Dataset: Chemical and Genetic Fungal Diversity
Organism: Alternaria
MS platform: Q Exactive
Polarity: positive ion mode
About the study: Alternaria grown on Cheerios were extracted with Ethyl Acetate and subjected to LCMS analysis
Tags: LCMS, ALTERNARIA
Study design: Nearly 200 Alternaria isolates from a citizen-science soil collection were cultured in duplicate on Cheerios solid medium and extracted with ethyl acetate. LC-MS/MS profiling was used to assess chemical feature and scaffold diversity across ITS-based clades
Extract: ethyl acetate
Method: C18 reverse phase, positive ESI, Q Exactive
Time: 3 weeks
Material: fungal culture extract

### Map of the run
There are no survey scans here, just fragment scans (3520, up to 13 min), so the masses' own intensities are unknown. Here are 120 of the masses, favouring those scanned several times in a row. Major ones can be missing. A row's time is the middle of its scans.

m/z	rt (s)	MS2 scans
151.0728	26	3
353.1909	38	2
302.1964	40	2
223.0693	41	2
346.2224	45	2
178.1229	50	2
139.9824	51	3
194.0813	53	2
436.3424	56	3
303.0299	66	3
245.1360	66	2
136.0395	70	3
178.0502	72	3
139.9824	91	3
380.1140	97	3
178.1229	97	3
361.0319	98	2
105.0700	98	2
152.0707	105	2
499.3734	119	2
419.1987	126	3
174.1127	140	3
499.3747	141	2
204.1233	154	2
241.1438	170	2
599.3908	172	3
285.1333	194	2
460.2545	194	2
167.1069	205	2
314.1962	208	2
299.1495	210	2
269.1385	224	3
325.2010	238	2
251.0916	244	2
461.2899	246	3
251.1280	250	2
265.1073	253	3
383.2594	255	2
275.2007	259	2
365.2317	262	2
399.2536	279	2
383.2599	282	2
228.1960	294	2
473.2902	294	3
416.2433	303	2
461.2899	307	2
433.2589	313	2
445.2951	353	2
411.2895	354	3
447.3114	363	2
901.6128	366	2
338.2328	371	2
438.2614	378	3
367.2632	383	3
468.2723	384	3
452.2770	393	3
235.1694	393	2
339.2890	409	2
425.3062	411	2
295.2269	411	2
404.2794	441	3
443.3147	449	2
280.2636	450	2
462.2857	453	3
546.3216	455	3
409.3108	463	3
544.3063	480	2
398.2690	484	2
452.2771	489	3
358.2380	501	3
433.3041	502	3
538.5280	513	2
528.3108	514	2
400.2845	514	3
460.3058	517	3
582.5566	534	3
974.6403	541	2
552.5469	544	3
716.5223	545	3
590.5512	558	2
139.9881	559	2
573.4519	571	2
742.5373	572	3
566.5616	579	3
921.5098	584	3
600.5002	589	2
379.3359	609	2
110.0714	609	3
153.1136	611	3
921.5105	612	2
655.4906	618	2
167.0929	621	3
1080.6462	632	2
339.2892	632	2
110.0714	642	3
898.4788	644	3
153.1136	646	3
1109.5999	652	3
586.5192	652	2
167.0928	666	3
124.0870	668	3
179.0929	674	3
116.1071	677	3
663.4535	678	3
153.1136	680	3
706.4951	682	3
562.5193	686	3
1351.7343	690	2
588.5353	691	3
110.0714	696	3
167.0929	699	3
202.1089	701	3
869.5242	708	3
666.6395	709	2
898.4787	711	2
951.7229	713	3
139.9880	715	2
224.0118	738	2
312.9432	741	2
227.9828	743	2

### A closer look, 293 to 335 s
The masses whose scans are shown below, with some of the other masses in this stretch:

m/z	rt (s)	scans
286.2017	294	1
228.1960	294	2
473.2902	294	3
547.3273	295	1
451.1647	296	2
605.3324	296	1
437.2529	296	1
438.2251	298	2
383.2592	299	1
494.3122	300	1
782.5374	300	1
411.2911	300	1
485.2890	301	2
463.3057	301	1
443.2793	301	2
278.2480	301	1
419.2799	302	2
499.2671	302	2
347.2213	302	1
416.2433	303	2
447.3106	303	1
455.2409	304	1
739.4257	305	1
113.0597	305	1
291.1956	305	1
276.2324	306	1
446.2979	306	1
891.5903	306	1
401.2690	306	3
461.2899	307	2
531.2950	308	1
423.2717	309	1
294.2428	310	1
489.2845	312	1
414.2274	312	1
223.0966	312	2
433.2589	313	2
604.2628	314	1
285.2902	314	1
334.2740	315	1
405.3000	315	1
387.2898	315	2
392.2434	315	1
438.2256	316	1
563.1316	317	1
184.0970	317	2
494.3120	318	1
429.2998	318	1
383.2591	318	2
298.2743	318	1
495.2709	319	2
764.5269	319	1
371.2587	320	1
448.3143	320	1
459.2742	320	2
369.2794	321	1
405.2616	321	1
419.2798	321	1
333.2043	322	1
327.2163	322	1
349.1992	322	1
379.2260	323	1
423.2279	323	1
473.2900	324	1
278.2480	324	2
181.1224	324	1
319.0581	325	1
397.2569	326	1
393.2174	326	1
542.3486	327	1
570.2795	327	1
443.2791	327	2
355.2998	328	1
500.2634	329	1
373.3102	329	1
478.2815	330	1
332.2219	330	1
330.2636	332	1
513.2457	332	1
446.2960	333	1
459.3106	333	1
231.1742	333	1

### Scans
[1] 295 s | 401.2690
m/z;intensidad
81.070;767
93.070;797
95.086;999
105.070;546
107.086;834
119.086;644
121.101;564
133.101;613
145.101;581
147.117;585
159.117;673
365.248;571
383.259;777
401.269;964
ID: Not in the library, but it fragments like Bufalin (CC12CCC(O)CC1CCC1C2CCC2(C)C(c3ccc(=O)oc3)CCC12O) offset by +14.0157 = +CH2. (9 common, 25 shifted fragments) So [M+H]+ of C25H36O4. Reads as one more CH2 (methylated form or homolog). Treat the relationship as a lead only.
Fragment ions:
81.070: C6H9+
93.070: C7H9+
95.086: C7H11+
105.070: C8H9+
107.086: C8H11+
119.086: C9H11+
133.101: C10H13+
145.101: C11H13+
147.117: C11H15+
159.117: C12H15+
365.248: C25H33O2+
383.259: C25H35O3+
401.269: C25H37O4+ precursor

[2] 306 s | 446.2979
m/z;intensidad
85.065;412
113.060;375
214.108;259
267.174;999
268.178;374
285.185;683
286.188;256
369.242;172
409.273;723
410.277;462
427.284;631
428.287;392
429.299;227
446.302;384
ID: C27H41O5+; most likely C27H40O5 as [M+H]+. No structure assigned. The selected precursor is its M+1 isotope peak. Estimated probability 0.81.

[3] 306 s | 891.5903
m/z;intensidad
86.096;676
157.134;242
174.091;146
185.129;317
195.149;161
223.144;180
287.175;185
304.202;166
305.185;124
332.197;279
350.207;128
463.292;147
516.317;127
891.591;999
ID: Small ions: 157.134 C8H17N2O+, 86.096 C5H12N+.

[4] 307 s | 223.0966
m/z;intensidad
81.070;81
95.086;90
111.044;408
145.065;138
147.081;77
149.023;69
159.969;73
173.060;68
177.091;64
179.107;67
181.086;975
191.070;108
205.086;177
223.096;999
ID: Ion formula C12H15O4+; adduct and structure open. Estimated probability 1.00.
Fragment ions:
81.070: C6H9+
95.086: C7H11+
111.044: C6H7O2+
145.065: C10H9O+
147.081: C10H11O+
149.023: C8H5O3+
173.060: C11H9O2+
177.091: C11H13O2+
179.107: C11H15O2+
181.086: C10H13O3+
191.070: C11H11O3+
205.086: C12H13O3+
223.096: C12H15O4+ precursor

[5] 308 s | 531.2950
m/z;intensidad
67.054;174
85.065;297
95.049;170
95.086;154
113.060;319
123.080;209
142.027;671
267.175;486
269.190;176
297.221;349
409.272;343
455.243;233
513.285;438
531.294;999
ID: Ion formula C30H43O8+; adduct and structure open. Estimated probability 0.95.
Fragment ions:
67.054: C5H7+
85.065: C5H9O+
95.049: C6H7O+
95.086: C7H11+
113.060: C6H9O2+
123.080: C8H11O+
142.027: C6H6O4+•
267.175: C19H23O+
269.190: C19H25O+
297.221: C21H29O+
455.243: C27H35O6+
513.285: C30H41O7+
531.294: C30H43O8+ precursor

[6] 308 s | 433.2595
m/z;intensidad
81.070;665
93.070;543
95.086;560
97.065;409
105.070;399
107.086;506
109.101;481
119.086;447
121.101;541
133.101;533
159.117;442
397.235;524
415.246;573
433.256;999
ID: Ion formula C25H37O6+; adduct and structure open. Estimated probability 0.98.
Fragment ions:
81.070: C6H9+
93.070: C7H9+
95.086: C7H11+
97.065: C6H9O+
105.070: C8H9+
107.086: C8H11+
109.101: C8H13+
119.086: C9H11+
133.101: C10H13+
159.117: C12H15+
433.256: C25H37O6+ precursor

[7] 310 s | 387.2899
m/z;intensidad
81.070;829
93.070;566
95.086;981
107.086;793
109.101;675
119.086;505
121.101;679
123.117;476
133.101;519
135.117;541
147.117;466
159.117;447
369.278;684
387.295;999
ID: [M+H]+ of C25H38O3. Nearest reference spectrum 9-acetyl-17-hydroxy-10,14-dimethyl-20-oxahexacyclo[11.9.0.0<2,10>.0<4,9>.0<14, 19>.0<19,21>]docosane, CC(=O)C12CCCCC1CC1C3CC4OC45CC(O)CCC5(C)C3CCC12C; the fit is partial, so an isomer is as likely. Compound class: Lipids and lipid-like molecules / Steroids and steroid derivatives.
Fragment ions:
81.070: C6H9+
93.070: C7H9+
95.086: C7H11+
107.086: C8H11+
109.101: C8H13+
119.086: C9H11+
133.101: C10H13+
135.117: C10H15+
147.117: C11H15+
159.117: C12H15+
369.278: C25H37O2+

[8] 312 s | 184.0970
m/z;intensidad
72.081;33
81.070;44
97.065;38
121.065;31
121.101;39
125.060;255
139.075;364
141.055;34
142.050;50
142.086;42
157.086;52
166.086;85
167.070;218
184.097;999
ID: C9H14NO3+; most likely C9H13NO3 as [M+H]+. No structure assigned. Estimated probability 0.93.
Fragment ions:
72.081: C4H10N+
81.070: C6H9+
97.065: C6H9O+
121.065: C8H9O+
125.060: C7H9O2+
139.075: C8H11O2+
141.055: C7H9O3+
142.050: C6H8NO3+
142.086: C7H12NO2+
157.086: C8H13O3+
166.086: C9H12NO2+
167.070: C9H11O3+
184.097: C9H14NO3+ precursor
Structure candidates for C9H13NO3 [M+H]+, most likely first:
3-Aipta, CC(=O)C1=C(O)C(C(C)C)NC1=O: 20%
other: 80%

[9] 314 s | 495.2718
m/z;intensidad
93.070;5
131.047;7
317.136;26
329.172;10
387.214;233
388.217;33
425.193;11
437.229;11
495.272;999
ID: C28H40NaO6+; most likely C28H40O6 as [M+Na]+. No structure assigned. Estimated probability 0.98.
Fragment ions:
317.136: C16H22NaO5+
329.172: C18H26NaO4+
387.214: C21H32NaO5+
425.193: C23H30NaO6+
437.229: C25H34NaO5+
495.272: C28H40NaO6+ precursor

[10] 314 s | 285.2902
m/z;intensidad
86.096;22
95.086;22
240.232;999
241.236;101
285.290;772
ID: [M+H]+ of C17H36N2O; probably N-[3-(Dimethylamino)propyl]dodecanamide, CCCCCCCCCCCC(=O)NCCCN(C)C or a near isomer. Estimated probability 0.90. Likely class: Fatty Acyls.
Fragment ions:
240.232: C15H30NO+
285.290: C17H37N2O+ precursor

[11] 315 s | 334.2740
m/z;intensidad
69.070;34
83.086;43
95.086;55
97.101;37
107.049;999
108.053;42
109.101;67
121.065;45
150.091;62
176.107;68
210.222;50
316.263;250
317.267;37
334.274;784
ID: Neutral formula C21H35NO2 ([M+H]+); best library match 4-[(E)-3-Hydroxy-8,10-dimethyl-2-(methylamino)dodec-6-enyl]phenol, SMILES CCC(C)CC(C)C=CCCC(O)C(Cc1ccc(O)cc1)NC. Branching and double-bond position are not determined by this spectrum. Class: Benzene and substituted derivatives.
Fragment ions:
69.070: C5H9+
83.086: C6H11+
95.086: C7H11+
97.101: C7H13+
107.049: C7H7O+
109.101: C8H13+
121.065: C8H9O+
150.091: C9H12NO+
176.107: C11H14NO+
210.222: C14H28N+
316.263: C21H34NO+
334.274: C21H36NO2+ precursor

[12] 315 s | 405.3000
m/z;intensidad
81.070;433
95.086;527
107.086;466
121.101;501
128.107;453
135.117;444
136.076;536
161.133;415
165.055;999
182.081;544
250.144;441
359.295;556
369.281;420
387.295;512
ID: Precursor loses CH2O2 to 359.295. Small ions: 161.133 C12H17+, 136.076 C8H10NO+, 135.117 C10H15+, 128.107 C7H14NO+, 107.086 C8H11+, 95.086 C7H11+, 81.070 C6H9+.

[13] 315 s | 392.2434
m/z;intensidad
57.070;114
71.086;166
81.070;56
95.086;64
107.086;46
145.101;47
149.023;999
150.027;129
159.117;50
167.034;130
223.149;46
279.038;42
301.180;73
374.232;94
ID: Ion formula C22H34NO5+; adduct and structure open. Estimated probability 1.00.
Fragment ions:
57.070: C4H9+
71.086: C5H11+
81.070: C6H9+
95.086: C7H11+
107.086: C8H11+
145.101: C11H13+
149.023: C8H5O3+
159.117: C12H15+
167.034: C8H7O4+
301.180: C19H25O3+
374.232: C22H32NO4+

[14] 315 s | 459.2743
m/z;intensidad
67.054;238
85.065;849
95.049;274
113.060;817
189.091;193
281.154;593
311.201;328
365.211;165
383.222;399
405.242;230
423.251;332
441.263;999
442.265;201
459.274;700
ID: Ion formula C27H39O6+; adduct and structure open. Estimated probability 1.00.
Fragment ions:
67.054: C5H7+
85.065: C5H9O+
95.049: C6H7O+
113.060: C6H9O2+
189.091: C12H13O2+
281.154: C19H21O2+
311.201: C21H27O2+
365.211: C24H29O3+
383.222: C24H31O4+
405.242: C27H33O3+
441.263: C27H37O5+
459.274: C27H39O6+ precursor

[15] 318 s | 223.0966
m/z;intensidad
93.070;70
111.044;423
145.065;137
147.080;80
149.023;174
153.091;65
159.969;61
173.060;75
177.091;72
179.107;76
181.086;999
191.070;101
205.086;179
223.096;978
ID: Ion formula C12H15O4+; adduct and structure open. Estimated probability 1.00.
Fragment ions:
93.070: C7H9+
111.044: C6H7O2+
145.065: C10H9O+
147.080: C10H11O+
149.023: C8H5O3+
153.091: C9H13O2+
173.060: C11H9O2+
177.091: C11H13O2+
179.107: C11H15O2+
181.086: C10H13O3+
191.070: C11H11O3+
205.086: C12H13O3+
223.096: C12H15O4+ precursor

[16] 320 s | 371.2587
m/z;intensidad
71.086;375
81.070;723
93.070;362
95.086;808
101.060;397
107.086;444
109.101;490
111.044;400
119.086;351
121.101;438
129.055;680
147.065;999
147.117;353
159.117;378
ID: Ion formula probably C24H35O3+. Estimated probability 0.59.
Fragment ions:
71.086: C5H11+
81.070: C6H9+
93.070: C7H9+
95.086: C7H11+
101.060: C5H9O2+
107.086: C8H11+
109.101: C8H13+
111.044: C6H7O2+
119.086: C9H11+
129.055: C6H9O3+
147.117: C11H15+
159.117: C12H15+

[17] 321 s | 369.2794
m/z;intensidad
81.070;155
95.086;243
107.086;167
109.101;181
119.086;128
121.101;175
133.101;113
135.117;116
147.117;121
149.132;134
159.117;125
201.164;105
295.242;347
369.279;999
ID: Ion formula C25H37O2+; adduct and structure open. Estimated probability 0.98.
Fragment ions:
81.070: C6H9+
95.086: C7H11+
107.086: C8H11+
109.101: C8H13+
119.086: C9H11+
133.101: C10H13+
135.117: C10H15+
147.117: C11H15+
149.132: C11H17+
159.117: C12H15+
201.164: C15H21+
295.242: C22H31+
369.279: C25H37O2+ precursor

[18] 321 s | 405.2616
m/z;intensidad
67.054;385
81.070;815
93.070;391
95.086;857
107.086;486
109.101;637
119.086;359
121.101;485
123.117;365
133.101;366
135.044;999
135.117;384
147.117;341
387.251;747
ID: Ion formula C22H38NaO5+; adduct and structure open. Another ion of the same compound would help confirm this. Estimated probability 0.90.
Fragment ions:
67.054: C5H7+
81.070: C6H9+
93.070: C7H9+
95.086: C7H11+
107.086: C8H11+
109.101: C8H13+
119.086: C9H11+
123.117: C9H15+
133.101: C10H13+
135.044: C8H7O2+
135.117: C10H15+
147.117: C11H15+
387.251: C22H36NaO4+

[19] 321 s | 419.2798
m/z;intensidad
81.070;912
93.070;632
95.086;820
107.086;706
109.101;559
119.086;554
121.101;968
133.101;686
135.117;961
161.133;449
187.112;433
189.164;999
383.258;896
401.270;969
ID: C25H39O5+; most likely C25H38O5 as [M+H]+. No structure assigned. Estimated probability 0.85.
Fragment ions:
81.070: C6H9+
93.070: C7H9+
95.086: C7H11+
107.086: C8H11+
109.101: C8H13+
119.086: C9H11+
133.101: C10H13+
135.117: C10H15+
161.133: C12H17+
187.112: C13H15O+
189.164: C14H21+
383.258: C25H35O3+
401.270: C25H37O4+

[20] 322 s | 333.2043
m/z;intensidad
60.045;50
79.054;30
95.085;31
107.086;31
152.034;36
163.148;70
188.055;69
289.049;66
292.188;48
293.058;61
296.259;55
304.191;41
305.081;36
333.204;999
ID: Ion formula C18H30NaO4+; adduct and structure open. A better scan would help confirm this.

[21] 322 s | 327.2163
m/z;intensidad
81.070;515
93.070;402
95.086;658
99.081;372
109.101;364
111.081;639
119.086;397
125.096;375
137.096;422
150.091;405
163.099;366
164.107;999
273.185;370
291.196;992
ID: Ion formula C18H31O5+; adduct and structure open. Estimated probability 1.00.
Fragment ions:
81.070: C6H9+
93.070: C7H9+
95.086: C7H11+
99.081: C6H11O+
109.101: C8H13+
111.081: C7H11O+
119.086: C9H11+
125.096: C8H13O+
137.096: C9H13O+
273.185: C18H25O2+
291.196: C18H27O3+

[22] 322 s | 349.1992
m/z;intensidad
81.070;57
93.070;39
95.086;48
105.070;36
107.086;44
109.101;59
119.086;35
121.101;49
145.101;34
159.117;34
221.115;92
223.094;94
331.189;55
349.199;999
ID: C18H30NaO5+; most likely C18H30O5 as [M+Na]+. No structure assigned. Estimated probability 0.94.
Fragment ions:
81.070: C6H9+
93.070: C7H9+
95.086: C7H11+
105.070: C8H9+
107.086: C8H11+
109.101: C8H13+
119.086: C9H11+
145.101: C11H13+
159.117: C12H15+
221.115: C11H18NaO3+
223.094: C10H16NaO4+
331.189: C18H28NaO4+
349.199: C18H30NaO5+ precursor

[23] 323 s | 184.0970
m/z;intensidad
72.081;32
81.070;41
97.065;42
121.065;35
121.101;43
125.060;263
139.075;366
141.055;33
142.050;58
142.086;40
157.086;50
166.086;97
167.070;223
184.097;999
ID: C9H14NO3+; most likely C9H13NO3 as [M+H]+. No structure assigned. Estimated probability 0.90.
Fragment ions:
72.081: C4H10N+
81.070: C6H9+
97.065: C6H9O+
121.065: C8H9O+
125.060: C7H9O2+
139.075: C8H11O2+
141.055: C7H9O3+
142.050: C6H8NO3+
142.086: C7H12NO2+
157.086: C8H13O3+
166.086: C9H12NO2+
167.070: C9H11O3+
184.097: C9H14NO3+ precursor
Structure candidates for C9H13NO3 [M+H]+, most likely first:
3-Aipta, CC(=O)C1=C(O)C(C(C)C)NC1=O: 15%
other: 85%

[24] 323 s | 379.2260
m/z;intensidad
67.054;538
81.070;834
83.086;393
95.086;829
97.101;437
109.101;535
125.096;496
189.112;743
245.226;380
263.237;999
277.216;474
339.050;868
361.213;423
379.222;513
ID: Small ions: 125.096 C8H13O+, 109.101 C8H13+, 97.101 C7H13+, 95.086 C7H11+, 83.086 C6H11+, 81.070 C6H9+, 67.054 C5H7+.

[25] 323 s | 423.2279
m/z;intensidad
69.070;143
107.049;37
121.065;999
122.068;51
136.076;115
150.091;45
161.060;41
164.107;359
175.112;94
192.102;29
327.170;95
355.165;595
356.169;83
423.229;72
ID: [M+H]+ of C25H30N2O4; probably Alternarizine B, COc1ccc(CC2C(=O)NC(Cc3ccc(OCC=C(C)C)cc3)C(=O)N2C)cc1 or a near isomer. Estimated probability 0.74. Likely class: Carboxylic acids and derivatives.
Fragment ions:
69.070: C5H9+
121.065: C8H9O+
136.076: C8H10NO+
150.091: C9H12NO+
161.060: C10H9O2+
164.107: C10H14NO+
175.112: C12H15O+
327.170: C19H23N2O3+
355.165: C20H23N2O4+
423.229: C25H31N2O4+ precursor

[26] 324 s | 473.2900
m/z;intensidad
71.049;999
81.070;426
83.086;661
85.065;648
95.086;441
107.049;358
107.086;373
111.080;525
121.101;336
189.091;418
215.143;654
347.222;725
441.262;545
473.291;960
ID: Appears at about the same time as scan 9, and the two masses fit one molecule, C28H40O6, as [M+Na]+ there and [M+H]+ here. That would make the ion C28H41O6+.
Fragment ions:
71.049: C4H7O+
81.070: C6H9+
83.086: C6H11+
85.065: C5H9O+
95.086: C7H11+
107.049: C7H7O+
107.086: C8H11+
111.080: C7H11O+
189.091: C12H13O2+
215.143: C15H19O+
347.222: C21H31O4+
441.262: C27H37O5+
473.291: C28H41O6+ precursor

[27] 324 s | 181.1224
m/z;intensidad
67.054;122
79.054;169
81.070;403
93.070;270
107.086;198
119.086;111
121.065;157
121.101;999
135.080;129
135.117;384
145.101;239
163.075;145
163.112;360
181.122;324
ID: C11H17O2+; most likely C11H16O2 as [M+H]+. No structure assigned. Estimated probability 0.83.
Fragment ions:
67.054: C5H7+
79.054: C6H7+
81.070: C6H9+
93.070: C7H9+
107.086: C8H11+
119.086: C9H11+
121.065: C8H9O+
135.080: C9H11O+
135.117: C10H15+
145.101: C11H13+
163.112: C11H15O+
181.122: C11H17O2+ precursor

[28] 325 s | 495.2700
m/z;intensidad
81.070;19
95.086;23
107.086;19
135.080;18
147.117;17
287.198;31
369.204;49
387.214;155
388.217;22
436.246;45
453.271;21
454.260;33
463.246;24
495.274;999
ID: C28H40NaO6+; most likely C28H40O6 as [M+Na]+. No structure assigned. A better scan would help confirm this. Estimated probability 0.71.
Fragment ions:
81.070: C6H9+
95.086: C7H11+
107.086: C8H11+
135.080: C9H11O+
147.117: C11H15+
287.198: C17H28NaO2+
369.204: C21H30NaO4+
387.214: C21H32NaO5+
463.246: C27H36NaO5+
495.274: C28H40NaO6+ precursor

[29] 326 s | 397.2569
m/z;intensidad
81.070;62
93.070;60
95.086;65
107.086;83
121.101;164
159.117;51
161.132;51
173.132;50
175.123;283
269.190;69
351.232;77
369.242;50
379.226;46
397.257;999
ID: Ion formula probably C22H37O6+. A better scan would help confirm this. Estimated probability 0.69.
Fragment ions:
81.070: C6H9+
93.070: C7H9+
95.086: C7H11+
107.086: C8H11+
159.117: C12H15+
161.132: C12H17+
173.132: C13H17+
269.190: C19H25O+
397.257: C22H37O6+ precursor

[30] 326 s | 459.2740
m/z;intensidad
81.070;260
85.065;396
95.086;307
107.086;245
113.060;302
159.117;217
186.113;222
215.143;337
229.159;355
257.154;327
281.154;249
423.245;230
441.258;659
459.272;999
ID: Ion formula C27H39O6+; adduct and structure open. A better scan would help confirm this. Estimated probability 0.97.
Fragment ions:
81.070: C6H9+
85.065: C5H9O+
95.086: C7H11+
107.086: C8H11+
113.060: C6H9O2+
159.117: C12H15+
215.143: C15H19O+
229.159: C16H21O+
257.154: C17H21O2+
281.154: C19H21O2+
459.272: C27H39O6+ precursor

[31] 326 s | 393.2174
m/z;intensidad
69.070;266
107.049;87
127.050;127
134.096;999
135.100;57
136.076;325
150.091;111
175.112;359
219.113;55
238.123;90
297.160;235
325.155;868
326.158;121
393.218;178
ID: [M+H]+ of C24H28N2O3; probably Alternarizine A, CC(C)=CCOc1ccc(CC2NC(=O)C(Cc3ccccc3)N(C)C2=O)cc1 or a near isomer. Estimated probability 0.72. Likely class: Carboxylic acids and derivatives.
Fragment ions:
69.070: C5H9+
107.049: C7H7O+
127.050: C5H7N2O2+
134.096: C9H12N+
136.076: C8H10NO+
150.091: C9H12NO+
175.112: C12H15O+
219.113: C12H15N2O2+
238.123: C16H16NO+
297.160: C18H21N2O2+
325.155: C19H21N2O3+
393.218: C24H29N2O3+ precursor

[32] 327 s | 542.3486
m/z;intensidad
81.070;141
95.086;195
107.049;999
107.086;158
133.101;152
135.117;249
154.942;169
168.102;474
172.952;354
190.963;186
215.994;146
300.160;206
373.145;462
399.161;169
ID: Ion formula probably C32H48NO6+. Estimated probability 0.63.
Fragment ions:
81.070: C6H9+
95.086: C7H11+
107.049: C7H7O+
107.086: C8H11+
133.101: C10H13+
135.117: C10H15+
168.102: C9H14NO2+
300.160: C18H22NO3+

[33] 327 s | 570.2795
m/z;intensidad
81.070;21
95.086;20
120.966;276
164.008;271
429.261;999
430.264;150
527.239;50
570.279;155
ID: [M+Na]+ of C26H46NO9P, probably AKML D, CC1CCCC=CCCCCCCCCC(O)C(O)C2OC2C(OP(=O)(O)OCCN)CC=CC(=O)O1. Estimated probability 0.73.
Fragment ions:
164.008: C2H8NNaO4P+
429.261: C24H38NaO5+
527.239: C24H41NaO9P+
570.279: C26H46NNaO9P+ precursor
Structure candidates for C26H46NO9P [M+Na]+, most likely first:
AKML D, CC1CCCC=CCCCCCCCCC(O)C(O)C2OC2C(OP(=O)(O)OCCN)CC=CC(=O)O1: 73%
other: 27%

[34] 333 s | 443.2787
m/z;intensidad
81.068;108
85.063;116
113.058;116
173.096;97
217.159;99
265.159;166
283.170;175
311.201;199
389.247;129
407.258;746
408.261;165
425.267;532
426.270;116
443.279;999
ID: C27H39O5+; most likely C27H38O5 as [M+H]+. No structure assigned. Estimated probability 0.83.
Fragment ions:
173.096: C12H13O+
217.159: C15H21O+
265.159: C19H21O+
283.170: C19H23O2+
311.201: C21H27O2+
389.247: C27H33O2+
407.258: C27H35O3+
425.267: C27H37O4+
443.279: C27H39O5+ precursor
Structure candidates for C27H38O5 [M+H]+, most likely first:
CC1CCC2(OC1)OC1CC3C4CC=C5CC(=O)CCC5(C)C4CC(=O)C3(C)C1(O)C2C: 13%
other: 87%

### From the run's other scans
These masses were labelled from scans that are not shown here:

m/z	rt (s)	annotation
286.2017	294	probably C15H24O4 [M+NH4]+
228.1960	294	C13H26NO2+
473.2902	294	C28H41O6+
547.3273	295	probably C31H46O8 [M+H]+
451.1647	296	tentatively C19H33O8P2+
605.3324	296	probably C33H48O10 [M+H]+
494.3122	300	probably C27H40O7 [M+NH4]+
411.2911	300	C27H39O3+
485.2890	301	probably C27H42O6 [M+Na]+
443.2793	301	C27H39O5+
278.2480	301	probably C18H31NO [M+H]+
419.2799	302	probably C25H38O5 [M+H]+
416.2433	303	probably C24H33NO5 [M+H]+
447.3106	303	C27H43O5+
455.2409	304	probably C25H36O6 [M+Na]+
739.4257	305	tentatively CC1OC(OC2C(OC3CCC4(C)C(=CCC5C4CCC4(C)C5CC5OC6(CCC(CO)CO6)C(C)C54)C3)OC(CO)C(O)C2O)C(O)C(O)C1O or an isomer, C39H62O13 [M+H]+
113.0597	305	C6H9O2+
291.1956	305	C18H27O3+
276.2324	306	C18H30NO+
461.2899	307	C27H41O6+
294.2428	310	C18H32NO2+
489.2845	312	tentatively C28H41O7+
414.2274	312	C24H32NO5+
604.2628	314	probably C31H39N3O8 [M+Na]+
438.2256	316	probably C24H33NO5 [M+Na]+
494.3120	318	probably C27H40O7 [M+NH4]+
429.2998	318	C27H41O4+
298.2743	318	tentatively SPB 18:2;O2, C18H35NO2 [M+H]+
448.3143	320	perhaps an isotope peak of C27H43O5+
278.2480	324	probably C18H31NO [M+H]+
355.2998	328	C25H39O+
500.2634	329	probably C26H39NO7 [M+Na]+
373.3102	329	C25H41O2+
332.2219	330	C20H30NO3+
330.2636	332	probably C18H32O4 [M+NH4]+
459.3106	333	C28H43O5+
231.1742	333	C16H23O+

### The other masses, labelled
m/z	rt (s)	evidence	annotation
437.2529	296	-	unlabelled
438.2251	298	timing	probably [M+Na]+ of the molecule that gives 416.2433 (C24H33NO5)
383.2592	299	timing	probably [M+H-2H2O]+ of the molecule that gives 419.2799 (C25H38O5)
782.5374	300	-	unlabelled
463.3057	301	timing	probably [M+H]+ of the molecule that gives 485.2890 (C27H42O6)
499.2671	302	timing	probably [M+Na]+ of the molecule that gives 494.3122 (C27H40O7)
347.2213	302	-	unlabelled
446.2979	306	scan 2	perhaps an isotope peak of C27H41O5+
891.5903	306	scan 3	unlabelled
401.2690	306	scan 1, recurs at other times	probably C25H36O4 [M+H]+ (perhaps background, or a peak's tail)
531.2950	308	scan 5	C30H43O8+
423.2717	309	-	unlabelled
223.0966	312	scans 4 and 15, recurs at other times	C12H15O4+ (perhaps background, or a peak's tail)
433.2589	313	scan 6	C25H37O6+
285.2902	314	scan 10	likely N-[3-(Dimethylamino)propyl]dodecanamide or an isomer, C17H36N2O [M+H]+, usually a lab contaminant
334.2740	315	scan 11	putatively 4-[(E)-3-Hydroxy-8,10-dimethyl-2-(methylamino)dodec-6-enyl]phenol or an isomer, C21H35NO2 [M+H]+
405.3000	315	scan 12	unlabelled
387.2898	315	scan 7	tentatively 9-acetyl-17-hydroxy-10,14-dimethyl-20-oxahexacyclo[11.9.0.0<2,10>.0<4,9>.0<14, 19>.0<19,21>]docosane or an isomer, C25H38O3 [M+H]+
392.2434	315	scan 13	C22H34NO5+
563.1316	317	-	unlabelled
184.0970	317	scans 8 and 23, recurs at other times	probably C9H13NO3 [M+H]+ (perhaps background, or a peak's tail)
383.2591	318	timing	probably [M+H-2H2O]+ of the molecule that gives 419.2798 (C25H38O5)
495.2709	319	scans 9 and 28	probably C28H40O6 [M+Na]+
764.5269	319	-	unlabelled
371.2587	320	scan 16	tentatively C24H35O3+
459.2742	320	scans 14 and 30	C27H39O6+
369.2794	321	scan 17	C25H37O2+
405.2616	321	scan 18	probably C22H38NaO5+
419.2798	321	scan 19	probably C25H38O5 [M+H]+
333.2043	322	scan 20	probably C18H30NaO4+
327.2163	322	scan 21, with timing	probably [M+H]+ of the molecule that gives 349.1992 (C18H30O5)
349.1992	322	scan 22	probably C18H30O5 [M+Na]+
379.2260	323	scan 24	unlabelled
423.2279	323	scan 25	likely Alternarizine B or an isomer, C25H30N2O4 [M+H]+
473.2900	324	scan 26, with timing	probably [M+H]+ of the molecule that gives 495.2709 (C28H40O6)
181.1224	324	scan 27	probably C11H16O2 [M+H]+
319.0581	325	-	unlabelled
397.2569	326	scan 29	tentatively C22H37O6+
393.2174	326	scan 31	likely Alternarizine A or an isomer, C24H28N2O3 [M+H]+
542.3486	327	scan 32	tentatively C32H48NO6+
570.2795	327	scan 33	likely AKML D, C26H46NO9P [M+Na]+
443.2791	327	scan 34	probably C27H38O5 [M+H]+
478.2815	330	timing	probably [M+H]+ of the molecule that gives 500.2634 (C26H39NO7)
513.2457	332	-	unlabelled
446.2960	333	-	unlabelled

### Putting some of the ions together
- At 300 s, 2 masses probably come from one molecule, C27H40O7: 494.3122 [M+NH4]+ and 499.2671 [M+Na]+.
- At 301 s, 2 masses probably come from one molecule, C27H42O6: 485.2890 [M+Na]+ and 463.3057 [M+H]+.
- At 302 s, 2 masses probably come from one molecule, C25H38O5: 419.2799 [M+H]+ and 383.2592 [M+H-2H2O]+.
- At 303 s, 2 masses probably come from one molecule, C24H33NO5: 416.2433 [M+H]+ and 438.2251 [M+Na]+.
- At 319 s, 2 masses probably come from one molecule, C28H40O6: 495.2709 [M+Na]+ and 473.2900 [M+H]+.
- At 321 s, 2 masses probably come from one molecule, C25H38O5: 419.2798 [M+H]+ and 383.2591 [M+H-2H2O]+.
- At 322 s, 2 masses probably come from one molecule, C18H30O5: 349.1992 [M+Na]+ and 327.2163 [M+H]+.
- At 329 s, 2 masses probably come from one molecule, C26H39NO7: 500.2634 [M+Na]+ and 478.2815 [M+H]+.